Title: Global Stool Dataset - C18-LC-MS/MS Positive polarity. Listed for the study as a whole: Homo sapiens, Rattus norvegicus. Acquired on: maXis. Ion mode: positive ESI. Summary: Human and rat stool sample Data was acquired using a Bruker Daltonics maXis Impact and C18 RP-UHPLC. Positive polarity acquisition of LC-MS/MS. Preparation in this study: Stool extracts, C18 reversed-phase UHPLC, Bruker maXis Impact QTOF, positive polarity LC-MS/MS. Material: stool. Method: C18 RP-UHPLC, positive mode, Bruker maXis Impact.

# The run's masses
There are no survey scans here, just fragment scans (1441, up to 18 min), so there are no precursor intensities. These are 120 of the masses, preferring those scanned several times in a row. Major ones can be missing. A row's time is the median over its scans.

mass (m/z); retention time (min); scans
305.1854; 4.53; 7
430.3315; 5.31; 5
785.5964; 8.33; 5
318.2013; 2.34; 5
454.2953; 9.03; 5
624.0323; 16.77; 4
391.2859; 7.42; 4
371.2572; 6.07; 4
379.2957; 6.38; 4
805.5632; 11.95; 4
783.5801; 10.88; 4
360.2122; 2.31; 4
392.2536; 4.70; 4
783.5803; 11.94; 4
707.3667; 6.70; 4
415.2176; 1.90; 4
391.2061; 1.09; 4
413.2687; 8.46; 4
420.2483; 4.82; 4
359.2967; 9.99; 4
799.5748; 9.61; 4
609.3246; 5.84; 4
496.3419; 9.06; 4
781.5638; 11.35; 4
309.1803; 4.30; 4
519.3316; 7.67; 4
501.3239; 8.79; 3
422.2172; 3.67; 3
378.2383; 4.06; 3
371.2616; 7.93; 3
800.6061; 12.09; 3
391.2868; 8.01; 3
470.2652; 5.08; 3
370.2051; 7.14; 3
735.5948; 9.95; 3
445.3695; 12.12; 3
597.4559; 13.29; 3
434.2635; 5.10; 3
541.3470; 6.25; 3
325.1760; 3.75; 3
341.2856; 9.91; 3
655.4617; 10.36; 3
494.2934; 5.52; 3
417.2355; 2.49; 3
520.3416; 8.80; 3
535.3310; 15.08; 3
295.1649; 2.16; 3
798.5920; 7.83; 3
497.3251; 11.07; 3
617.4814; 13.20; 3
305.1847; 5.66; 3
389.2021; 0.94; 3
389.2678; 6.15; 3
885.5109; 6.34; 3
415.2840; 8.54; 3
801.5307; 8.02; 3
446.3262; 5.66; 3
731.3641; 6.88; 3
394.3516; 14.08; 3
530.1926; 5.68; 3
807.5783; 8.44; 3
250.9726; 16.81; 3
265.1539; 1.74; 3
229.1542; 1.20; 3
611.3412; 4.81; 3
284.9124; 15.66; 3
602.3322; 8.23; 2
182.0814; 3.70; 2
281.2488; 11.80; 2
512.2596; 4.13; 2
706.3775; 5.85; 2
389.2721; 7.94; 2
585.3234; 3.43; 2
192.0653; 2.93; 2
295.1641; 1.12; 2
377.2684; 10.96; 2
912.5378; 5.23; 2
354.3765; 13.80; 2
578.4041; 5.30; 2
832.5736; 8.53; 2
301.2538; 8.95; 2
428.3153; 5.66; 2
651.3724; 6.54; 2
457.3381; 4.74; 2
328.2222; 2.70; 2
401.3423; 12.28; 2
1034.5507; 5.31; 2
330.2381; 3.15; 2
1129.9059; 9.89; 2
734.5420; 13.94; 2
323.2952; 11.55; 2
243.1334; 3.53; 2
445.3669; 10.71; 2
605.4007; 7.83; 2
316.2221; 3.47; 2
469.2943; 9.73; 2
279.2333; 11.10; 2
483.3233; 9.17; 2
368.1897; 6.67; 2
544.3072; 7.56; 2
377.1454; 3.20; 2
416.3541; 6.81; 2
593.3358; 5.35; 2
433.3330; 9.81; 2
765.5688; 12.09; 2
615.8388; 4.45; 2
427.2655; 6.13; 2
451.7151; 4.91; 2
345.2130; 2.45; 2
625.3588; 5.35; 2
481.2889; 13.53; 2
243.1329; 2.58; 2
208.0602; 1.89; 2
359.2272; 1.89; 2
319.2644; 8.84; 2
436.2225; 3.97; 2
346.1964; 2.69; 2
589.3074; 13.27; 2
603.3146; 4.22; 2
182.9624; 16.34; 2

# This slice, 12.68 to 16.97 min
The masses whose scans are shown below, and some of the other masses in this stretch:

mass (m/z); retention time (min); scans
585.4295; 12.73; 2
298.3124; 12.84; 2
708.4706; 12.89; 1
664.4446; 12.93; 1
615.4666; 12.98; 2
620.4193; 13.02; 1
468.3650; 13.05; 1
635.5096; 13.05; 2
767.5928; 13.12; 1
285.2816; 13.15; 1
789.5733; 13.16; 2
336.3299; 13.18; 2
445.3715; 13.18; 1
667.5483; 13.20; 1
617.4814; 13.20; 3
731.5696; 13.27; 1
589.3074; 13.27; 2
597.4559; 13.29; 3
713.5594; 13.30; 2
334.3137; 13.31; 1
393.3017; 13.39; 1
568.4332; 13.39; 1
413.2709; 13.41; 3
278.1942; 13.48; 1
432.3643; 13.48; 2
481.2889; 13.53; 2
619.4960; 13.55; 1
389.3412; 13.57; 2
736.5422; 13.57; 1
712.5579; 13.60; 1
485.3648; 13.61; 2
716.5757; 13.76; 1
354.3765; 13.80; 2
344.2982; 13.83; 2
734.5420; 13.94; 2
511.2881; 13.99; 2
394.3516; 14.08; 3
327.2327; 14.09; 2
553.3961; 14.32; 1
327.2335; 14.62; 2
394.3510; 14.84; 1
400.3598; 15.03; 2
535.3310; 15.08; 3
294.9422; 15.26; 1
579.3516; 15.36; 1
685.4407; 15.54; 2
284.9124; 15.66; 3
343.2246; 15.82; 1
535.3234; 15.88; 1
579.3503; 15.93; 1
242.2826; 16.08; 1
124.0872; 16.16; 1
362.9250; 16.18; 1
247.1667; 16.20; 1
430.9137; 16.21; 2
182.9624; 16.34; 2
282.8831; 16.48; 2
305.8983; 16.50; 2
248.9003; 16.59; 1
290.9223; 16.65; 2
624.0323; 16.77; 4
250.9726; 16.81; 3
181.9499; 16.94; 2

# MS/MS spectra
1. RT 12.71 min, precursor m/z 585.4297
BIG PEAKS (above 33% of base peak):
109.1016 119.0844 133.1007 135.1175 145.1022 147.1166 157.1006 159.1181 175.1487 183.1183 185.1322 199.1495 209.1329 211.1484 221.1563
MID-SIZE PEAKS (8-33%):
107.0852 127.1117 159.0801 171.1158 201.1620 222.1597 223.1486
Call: Fragment formulas: 221.1563 C14H21O2+, 157.1006 C12H13+, 119.0844 C9H11+, 109.1016 C8H13+. Composition C40H57O3+; not identified further. Likely class: Prenol lipids.

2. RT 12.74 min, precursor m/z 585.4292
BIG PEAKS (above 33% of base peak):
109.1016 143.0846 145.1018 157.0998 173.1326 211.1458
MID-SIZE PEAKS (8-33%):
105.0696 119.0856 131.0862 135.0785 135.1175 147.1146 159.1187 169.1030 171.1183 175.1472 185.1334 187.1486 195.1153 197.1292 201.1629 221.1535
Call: Fragment formulas: 173.1326 C13H17+, 157.0998 C12H13+, 145.1018 C11H13+, 143.0846 C11H11+, 119.0856 C9H11+, 109.1016 C8H13+. Likely formula C40H56O3 ([M+H]+, ion C40H57O3+).
Structure candidates for C40H56O3 [M+H]+, most likely first: Antheraxanthin, CC(C=CC=C(C)C=CC1=C(C)CC(O)CC1(C)C)=CC=CC=C(C)C=CC=C(C)C=CC12OC1(C)CC(O)CC2(C)C, p=24% | capsanthin, CC(C=CC=C(C)C=CC(=O)C1(C)CC(O)CC1(C)C)=CC=CC=C(C)C=CC=C(C)C=CC1=C(C)CC(O)CC1(C)C, p=21% | CC(=O)CCCC(C)(C)C(=O)C=CC(C)=CC=CC(C)=CC=CC=C(C)C=CC=C(C)C=CC12OC1(C)CCCC2(C)C, p=4% | not listed, p=51%

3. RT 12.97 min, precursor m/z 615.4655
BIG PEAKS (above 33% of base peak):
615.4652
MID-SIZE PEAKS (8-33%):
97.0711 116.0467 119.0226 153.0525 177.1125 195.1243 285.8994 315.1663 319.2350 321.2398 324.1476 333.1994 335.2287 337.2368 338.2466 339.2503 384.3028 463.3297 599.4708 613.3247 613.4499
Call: Best ion formula, uncertain: C36H64NaO6+. The call may need more than this one scan.

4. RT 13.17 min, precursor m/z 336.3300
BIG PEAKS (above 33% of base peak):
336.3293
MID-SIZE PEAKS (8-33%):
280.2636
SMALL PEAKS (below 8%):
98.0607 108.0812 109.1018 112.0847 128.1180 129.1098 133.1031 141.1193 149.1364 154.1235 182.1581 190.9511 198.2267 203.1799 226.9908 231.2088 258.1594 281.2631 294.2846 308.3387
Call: Best ion formula, uncertain: C22H42NO+. A better scan would help confirm this.

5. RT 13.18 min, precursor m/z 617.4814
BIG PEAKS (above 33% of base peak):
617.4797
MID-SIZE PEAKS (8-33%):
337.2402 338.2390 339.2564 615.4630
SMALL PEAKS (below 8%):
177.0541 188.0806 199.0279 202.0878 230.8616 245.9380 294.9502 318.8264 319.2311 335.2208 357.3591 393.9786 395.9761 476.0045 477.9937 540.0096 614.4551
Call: Best ion formula, uncertain: C36H66NaO6+. A better scan would help confirm this.

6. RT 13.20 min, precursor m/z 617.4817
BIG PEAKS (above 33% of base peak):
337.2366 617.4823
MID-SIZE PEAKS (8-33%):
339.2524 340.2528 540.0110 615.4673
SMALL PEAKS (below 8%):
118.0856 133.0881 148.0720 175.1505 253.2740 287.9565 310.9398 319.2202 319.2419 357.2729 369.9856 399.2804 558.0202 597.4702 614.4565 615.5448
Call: Best ion formula, uncertain: C36H66NaO6+. A better scan would help confirm this.

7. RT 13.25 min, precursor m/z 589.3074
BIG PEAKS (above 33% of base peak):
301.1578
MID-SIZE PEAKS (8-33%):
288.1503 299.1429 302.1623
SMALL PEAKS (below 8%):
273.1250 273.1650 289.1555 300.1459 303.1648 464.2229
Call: Likely formula C33H40N4O6 ([M+H]+, ion C33H41N4O6+). Likely class: Tetrapyrroles and derivatives.
Structure candidates for C33H40N4O6 [M+H]+, most likely first: CCC1=C(C)C(=Cc2[nH]c(Cc3[nH]c(C=C4NC(=O)C(CC)=C4C)c(C)c3CCC(=O)O)c(CCC(=O)O)c2C)NC1=O, p=25% | CCC1=C(C)C(=Cc2[nH]c(Cc3[nH]c(C=C4NC(=O)C(C)=C4CC)c(C)c3CCC(=O)O)c(CCC(=O)O)c2C)NC1=O, p=20% | CCC1=C(C)C(=O)N=C1Cc1[nH]c(Cc2[nH]c(CC3=NC(=O)C(C)=C3CC)c(C)c2CCC(=O)O)c(CCC(=O)O)c1C, p=6% | CCC1=C(C)C(=O)NC1=Cc1[nH]c(Cc2[nH]c(CC3=NC(=O)C(C)=C3CC)c(CCC(=O)O)c2C)c(C)c1CCC(=O)O, p=4% | not listed, p=45%

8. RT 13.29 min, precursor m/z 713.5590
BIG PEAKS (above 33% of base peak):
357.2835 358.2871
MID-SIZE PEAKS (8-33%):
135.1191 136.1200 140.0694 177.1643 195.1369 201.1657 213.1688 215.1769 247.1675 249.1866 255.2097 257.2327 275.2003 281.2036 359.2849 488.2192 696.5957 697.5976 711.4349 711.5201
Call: Possibly a dimer of the ion at 357.2835.

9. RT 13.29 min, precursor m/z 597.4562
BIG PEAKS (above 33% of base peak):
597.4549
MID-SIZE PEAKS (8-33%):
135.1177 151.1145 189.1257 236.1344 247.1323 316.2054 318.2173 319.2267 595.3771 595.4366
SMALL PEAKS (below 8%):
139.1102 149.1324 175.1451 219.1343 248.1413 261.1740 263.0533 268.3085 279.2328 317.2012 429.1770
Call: Best ion formula, uncertain: C36H62NaO5+. Another ion of the same compound would help confirm this.

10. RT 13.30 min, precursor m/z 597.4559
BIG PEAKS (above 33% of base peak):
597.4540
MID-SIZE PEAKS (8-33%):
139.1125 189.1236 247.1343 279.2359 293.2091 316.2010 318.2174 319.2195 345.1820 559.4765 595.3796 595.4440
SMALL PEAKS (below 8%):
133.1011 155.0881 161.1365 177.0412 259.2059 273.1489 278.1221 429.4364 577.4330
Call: Best ion formula, uncertain: C36H62NaO5+. Another ion of the same compound would help confirm this.

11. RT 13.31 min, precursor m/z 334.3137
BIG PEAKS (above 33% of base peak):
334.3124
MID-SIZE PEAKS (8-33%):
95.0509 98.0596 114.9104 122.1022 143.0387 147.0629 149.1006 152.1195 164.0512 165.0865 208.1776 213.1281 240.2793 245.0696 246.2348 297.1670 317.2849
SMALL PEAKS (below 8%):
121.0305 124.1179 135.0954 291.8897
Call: Best ion formula, uncertain: C22H40NO+. A better scan would help confirm this.

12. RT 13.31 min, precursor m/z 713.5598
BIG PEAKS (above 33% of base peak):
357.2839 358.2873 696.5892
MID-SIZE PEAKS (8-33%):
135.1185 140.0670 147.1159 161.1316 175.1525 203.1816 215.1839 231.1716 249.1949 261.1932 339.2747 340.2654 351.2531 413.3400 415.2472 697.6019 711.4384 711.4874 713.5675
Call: Possibly a dimer of the ion at 357.2839. Low-mass fragments fit 135.1185 C10H15+.

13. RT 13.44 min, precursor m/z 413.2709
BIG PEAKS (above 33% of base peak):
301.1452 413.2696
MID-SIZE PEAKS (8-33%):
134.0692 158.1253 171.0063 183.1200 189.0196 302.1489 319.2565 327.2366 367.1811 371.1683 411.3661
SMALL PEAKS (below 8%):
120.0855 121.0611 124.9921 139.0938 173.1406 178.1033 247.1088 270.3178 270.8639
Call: Best ion formula, uncertain: C24H38NaO4+.

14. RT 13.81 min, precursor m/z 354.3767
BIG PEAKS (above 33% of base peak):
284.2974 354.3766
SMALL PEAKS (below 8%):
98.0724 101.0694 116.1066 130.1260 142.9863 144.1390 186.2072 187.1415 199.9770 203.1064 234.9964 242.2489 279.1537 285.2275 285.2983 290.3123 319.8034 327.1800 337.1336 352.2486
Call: Fragment formulas: 284.2974 C18H38NO+, 242.2489 C15H32NO+, 144.1390 C8H18NO+, 116.1066 C6H14NO+. Likely formula C23H47NO ([M+H]+, ion C23H48NO+).

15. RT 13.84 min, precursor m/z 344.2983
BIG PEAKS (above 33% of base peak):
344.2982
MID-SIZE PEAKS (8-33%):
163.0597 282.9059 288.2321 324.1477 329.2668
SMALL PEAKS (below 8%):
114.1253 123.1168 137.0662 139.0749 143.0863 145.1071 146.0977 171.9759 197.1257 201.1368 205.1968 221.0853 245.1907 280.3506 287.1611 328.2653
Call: Best ion formula, uncertain: C23H38NO+. A better scan would help confirm this.

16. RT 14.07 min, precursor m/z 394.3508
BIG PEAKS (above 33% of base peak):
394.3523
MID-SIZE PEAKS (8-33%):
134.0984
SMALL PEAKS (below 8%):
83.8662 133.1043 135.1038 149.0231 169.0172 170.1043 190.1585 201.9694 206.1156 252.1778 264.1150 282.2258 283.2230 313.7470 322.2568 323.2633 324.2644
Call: Fragment formulas: 322.2568 C23H32N+, 134.0984 C9H12N+. Tentatively DODPA, CC(C)(C)CC(C)(C)c1ccc(Nc2ccc(C(C)(C)CC(C)(C)C)cc2)cc1 (C28H43N, [M+H]+). Likely class: Benzene and substituted derivatives.
Structure candidates for C28H43N [M+H]+, most likely first: DODPA, CC(C)(C)CC(C)(C)c1ccc(Nc2ccc(C(C)(C)CC(C)(C)C)cc2)cc1, p=69% | CCCCCC(C)(C)c1ccc(Nc2ccc(C(C)(C)CCCCC)cc2)cc1, p=12% | CCC(C)(C)C(C)(C)c1ccc(Nc2ccc(C(C)(C)C(C)(C)CC)cc2)cc1, p=4% | not listed, p=15%

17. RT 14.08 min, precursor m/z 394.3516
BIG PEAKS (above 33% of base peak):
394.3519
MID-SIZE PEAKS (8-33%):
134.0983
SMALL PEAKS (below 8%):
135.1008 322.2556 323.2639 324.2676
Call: Assigned ions: 322.2556 C23H32N+, 134.0983 C9H12N+. Likely DODPA, CC(C)(C)CC(C)(C)c1ccc(Nc2ccc(C(C)(C)CC(C)(C)C)cc2)cc1 (C28H43N, [M+H]+). Likely class: Benzene and substituted derivatives.
Structure candidates for C28H43N [M+H]+, most likely first: DODPA, CC(C)(C)CC(C)(C)c1ccc(Nc2ccc(C(C)(C)CC(C)(C)C)cc2)cc1, p=71% | CCCCCC(C)(C)c1ccc(Nc2ccc(C(C)(C)CCCCC)cc2)cc1, p=12% | CCC(C)(C)C(C)(C)c1ccc(Nc2ccc(C(C)(C)C(C)(C)CC)cc2)cc1, p=4% | not listed, p=13%

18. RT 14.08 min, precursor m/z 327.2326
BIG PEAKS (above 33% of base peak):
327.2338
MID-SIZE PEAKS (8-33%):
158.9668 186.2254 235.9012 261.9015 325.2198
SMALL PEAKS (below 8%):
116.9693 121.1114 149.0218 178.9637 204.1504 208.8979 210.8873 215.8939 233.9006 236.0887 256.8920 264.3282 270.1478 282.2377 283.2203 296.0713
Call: Best ion formula, uncertain: C22H31O2+. A better scan would help confirm this.

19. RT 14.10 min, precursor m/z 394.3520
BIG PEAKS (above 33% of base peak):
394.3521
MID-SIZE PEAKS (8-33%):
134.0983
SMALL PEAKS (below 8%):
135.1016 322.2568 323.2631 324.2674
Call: Assigned product ions: 322.2568 C23H32N+, 134.0983 C9H12N+. Likely DODPA, CC(C)(C)CC(C)(C)c1ccc(Nc2ccc(C(C)(C)CC(C)(C)C)cc2)cc1 (C28H43N, [M+H]+). Likely class: Benzene and substituted derivatives.
Structure candidates for C28H43N [M+H]+, most likely first: DODPA, CC(C)(C)CC(C)(C)c1ccc(Nc2ccc(C(C)(C)CC(C)(C)C)cc2)cc1, p=71% | CCCCCC(C)(C)c1ccc(Nc2ccc(C(C)(C)CCCCC)cc2)cc1, p=12% | CCC(C)(C)C(C)(C)c1ccc(Nc2ccc(C(C)(C)C(C)(C)CC)cc2)cc1, p=4% | not listed, p=13%

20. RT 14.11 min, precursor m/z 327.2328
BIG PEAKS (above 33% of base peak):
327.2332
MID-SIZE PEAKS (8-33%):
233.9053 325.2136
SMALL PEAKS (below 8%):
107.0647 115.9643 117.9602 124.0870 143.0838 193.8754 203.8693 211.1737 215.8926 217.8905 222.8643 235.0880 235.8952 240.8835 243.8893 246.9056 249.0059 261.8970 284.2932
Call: Best ion formula, uncertain: C22H31O2+. A better scan would help confirm this.

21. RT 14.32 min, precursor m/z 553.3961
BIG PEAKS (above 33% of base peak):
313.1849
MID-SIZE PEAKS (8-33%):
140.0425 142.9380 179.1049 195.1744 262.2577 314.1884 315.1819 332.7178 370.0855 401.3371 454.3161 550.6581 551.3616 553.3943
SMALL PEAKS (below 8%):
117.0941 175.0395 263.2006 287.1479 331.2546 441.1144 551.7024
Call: Best ion formula, uncertain: C30H58NaO5S+. A better scan would help confirm this.
Structure candidates for C30H58O5S [M+Na]+, most likely first: Didodecyl 3,3'-sulphinylbispropionate, CCCCCCCCCCCCOC(=O)CC[S+]([O-])CCC(=O)OCCCCCCCCCCCC, p=24% | not listed, p=76%

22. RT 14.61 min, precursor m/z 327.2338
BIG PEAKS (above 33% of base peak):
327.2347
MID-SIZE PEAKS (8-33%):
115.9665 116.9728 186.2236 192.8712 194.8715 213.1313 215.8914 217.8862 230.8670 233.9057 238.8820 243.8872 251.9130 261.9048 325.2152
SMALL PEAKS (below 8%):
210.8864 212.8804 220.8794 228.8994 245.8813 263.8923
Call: No confident match or formula.

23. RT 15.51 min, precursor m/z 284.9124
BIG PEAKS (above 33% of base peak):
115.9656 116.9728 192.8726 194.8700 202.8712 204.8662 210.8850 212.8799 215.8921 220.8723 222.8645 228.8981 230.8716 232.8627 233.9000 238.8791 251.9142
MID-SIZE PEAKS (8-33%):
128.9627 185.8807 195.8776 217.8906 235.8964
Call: Likely inorganic or metal-containing ion.

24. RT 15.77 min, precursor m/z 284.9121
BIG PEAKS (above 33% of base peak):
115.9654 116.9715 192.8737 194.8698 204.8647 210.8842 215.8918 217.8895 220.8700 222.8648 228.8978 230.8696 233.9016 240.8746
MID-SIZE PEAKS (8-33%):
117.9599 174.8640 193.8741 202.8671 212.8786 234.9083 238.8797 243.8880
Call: Likely inorganic or metal-containing ion.

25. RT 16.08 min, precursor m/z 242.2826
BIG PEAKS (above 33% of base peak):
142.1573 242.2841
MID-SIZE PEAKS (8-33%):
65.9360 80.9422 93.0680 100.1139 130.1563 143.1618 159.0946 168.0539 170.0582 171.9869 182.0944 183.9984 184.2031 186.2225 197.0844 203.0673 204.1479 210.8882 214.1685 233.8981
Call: Best ion formula, uncertain: C16H36N+. A better scan would help confirm this. Some main peaks are unassigned, so the spectrum may be mixed.

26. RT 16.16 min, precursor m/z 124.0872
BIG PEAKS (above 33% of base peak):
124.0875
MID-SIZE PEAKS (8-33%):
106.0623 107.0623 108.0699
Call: Likely formula C6H9N3 ([M+H]+, ion C6H10N3+).
Structure candidates for C6H9N3 [M+H]+, most likely first: benzene-1,2,4-triamine, Nc1ccc(N)c(N)c1, p=35% | benzene-1,3,5-triamine, Nc1cc(N)cc(N)c1, p=18% | 4-methyldiazepin-4-amine, CC1(N)C=CC=NN=C1, p=6% | not listed, p=41%

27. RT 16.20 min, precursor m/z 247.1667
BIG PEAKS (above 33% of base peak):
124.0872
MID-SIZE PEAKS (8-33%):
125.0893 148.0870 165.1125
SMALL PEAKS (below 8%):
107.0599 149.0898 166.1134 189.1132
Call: Appears at about the same time as scan 26, and the two masses fit one molecule, C6H9N3, as [M+H]+ there and [2M+H]+ here. So this ion is probably C12H19N6+.

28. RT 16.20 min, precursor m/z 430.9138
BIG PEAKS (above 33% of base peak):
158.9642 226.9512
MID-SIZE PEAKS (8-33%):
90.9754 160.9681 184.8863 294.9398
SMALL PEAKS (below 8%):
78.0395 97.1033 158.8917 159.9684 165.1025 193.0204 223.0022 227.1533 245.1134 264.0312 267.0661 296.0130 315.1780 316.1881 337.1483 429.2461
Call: Likely salt cluster ion. A better scan would help confirm this.

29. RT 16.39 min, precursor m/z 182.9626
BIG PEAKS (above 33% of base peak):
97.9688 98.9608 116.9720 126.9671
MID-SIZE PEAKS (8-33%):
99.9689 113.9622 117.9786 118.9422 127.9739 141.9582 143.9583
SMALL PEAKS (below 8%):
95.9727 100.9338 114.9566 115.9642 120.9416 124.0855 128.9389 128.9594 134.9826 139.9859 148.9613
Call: Likely inorganic or metal-containing ion.

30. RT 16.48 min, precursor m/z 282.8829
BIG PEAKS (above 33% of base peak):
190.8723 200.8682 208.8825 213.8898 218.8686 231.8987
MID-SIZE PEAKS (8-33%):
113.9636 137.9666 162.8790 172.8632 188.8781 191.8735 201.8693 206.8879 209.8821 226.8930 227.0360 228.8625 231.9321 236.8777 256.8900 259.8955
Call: Likely inorganic or metal-containing ion.

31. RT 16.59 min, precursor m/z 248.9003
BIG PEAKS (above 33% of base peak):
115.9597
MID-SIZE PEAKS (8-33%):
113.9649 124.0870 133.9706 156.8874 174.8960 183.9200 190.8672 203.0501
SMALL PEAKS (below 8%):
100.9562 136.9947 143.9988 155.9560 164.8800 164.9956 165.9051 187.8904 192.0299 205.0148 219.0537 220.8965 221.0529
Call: Likely inorganic or metal-containing ion. A better scan would help confirm this.

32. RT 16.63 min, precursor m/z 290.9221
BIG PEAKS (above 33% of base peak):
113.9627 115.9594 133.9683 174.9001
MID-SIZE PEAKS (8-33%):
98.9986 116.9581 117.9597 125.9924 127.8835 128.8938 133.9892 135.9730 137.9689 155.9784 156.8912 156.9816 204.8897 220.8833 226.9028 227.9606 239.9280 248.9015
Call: Likely inorganic or metal-containing ion. A better scan would help confirm this.

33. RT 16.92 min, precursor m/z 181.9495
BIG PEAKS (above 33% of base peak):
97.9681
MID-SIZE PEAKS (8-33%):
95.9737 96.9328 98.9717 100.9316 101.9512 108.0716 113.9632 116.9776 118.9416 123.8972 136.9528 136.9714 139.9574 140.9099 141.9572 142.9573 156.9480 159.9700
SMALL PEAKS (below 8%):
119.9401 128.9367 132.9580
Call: Likely inorganic or metal-containing ion. A better scan would help confirm this.

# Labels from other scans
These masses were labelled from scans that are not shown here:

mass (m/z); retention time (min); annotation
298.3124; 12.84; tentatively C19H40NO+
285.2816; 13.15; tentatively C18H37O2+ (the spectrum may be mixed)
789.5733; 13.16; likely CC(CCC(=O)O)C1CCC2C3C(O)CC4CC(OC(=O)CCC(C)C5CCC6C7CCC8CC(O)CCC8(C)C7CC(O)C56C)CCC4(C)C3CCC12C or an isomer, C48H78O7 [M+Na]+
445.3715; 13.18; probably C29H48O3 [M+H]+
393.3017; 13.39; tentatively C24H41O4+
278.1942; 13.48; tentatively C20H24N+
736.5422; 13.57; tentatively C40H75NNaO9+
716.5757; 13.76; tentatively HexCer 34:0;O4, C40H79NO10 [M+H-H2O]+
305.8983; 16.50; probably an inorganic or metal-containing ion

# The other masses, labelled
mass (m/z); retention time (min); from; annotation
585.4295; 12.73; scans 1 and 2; probably C40H56O3 [M+H]+
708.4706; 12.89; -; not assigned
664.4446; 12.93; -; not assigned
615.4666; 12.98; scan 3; tentatively C36H64NaO6+
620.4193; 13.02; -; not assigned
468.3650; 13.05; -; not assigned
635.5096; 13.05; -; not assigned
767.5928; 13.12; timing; probably [M+H]+ of the molecule that gives 789.5733 (C48H78O7)
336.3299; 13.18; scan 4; tentatively C22H42NO+
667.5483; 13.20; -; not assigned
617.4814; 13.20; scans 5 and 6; tentatively C36H66NaO6+
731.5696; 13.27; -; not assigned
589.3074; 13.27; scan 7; probably C33H40N4O6 [M+H]+
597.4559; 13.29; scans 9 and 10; tentatively C36H62NaO5+
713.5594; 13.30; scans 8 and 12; not assigned
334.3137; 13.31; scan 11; tentatively C22H40NO+
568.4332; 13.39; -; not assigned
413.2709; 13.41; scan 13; tentatively C24H38NaO4+
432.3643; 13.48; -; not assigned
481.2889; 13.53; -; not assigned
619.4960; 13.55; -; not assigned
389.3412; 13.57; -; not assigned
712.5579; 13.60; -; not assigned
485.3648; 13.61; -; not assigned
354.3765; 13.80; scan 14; probably C23H47NO [M+H]+
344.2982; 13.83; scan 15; tentatively C23H38NO+
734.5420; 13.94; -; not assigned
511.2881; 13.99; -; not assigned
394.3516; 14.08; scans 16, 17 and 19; likely DODPA, C28H43N [M+H]+, usually a lab contaminant
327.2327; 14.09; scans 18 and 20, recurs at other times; tentatively C22H31O2+ (perhaps background, or a peak's tail)
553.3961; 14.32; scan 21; tentatively C30H58NaO5S+
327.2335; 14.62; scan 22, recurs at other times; not assigned (perhaps background, or a peak's tail)
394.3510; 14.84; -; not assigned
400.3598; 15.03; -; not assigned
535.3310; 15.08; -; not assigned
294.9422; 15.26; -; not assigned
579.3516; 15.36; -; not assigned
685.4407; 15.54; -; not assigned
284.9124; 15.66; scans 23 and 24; probably an inorganic or metal-containing ion
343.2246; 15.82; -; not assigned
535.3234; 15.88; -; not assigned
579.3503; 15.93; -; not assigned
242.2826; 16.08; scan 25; tentatively C16H36N+ (the spectrum may be mixed)
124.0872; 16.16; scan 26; probably C6H9N3 [M+H]+
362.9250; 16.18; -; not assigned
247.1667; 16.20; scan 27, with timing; probably [2M+H]+ of the molecule that gives 124.0872 (C6H9N3)
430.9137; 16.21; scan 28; probably a salt cluster ion
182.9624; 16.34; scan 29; probably an inorganic or metal-containing ion
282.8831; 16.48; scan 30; probably an inorganic or metal-containing ion
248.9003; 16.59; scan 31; probably an inorganic or metal-containing ion
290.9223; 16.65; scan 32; probably an inorganic or metal-containing ion
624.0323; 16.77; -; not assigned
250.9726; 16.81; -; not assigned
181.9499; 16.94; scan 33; probably an inorganic or metal-containing ion

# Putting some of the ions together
- At 13.16 min, 2 masses probably come from one molecule, likely CC(CCC(=O)O)C1CCC2C3C(O)CC4CC(OC(=O)CCC(C)C5CCC6C7CCC8CC(O)CCC8(C)C7CC(O)C56C)CCC4(C)C3CCC12C or an isomer (C48H78O7): 789.5733 [M+Na]+ and 767.5928 [M+H]+.
- At 16.16 min, 2 masses probably come from one molecule, C6H9N3: 124.0872 [M+H]+ and 247.1667 [2M+H]+.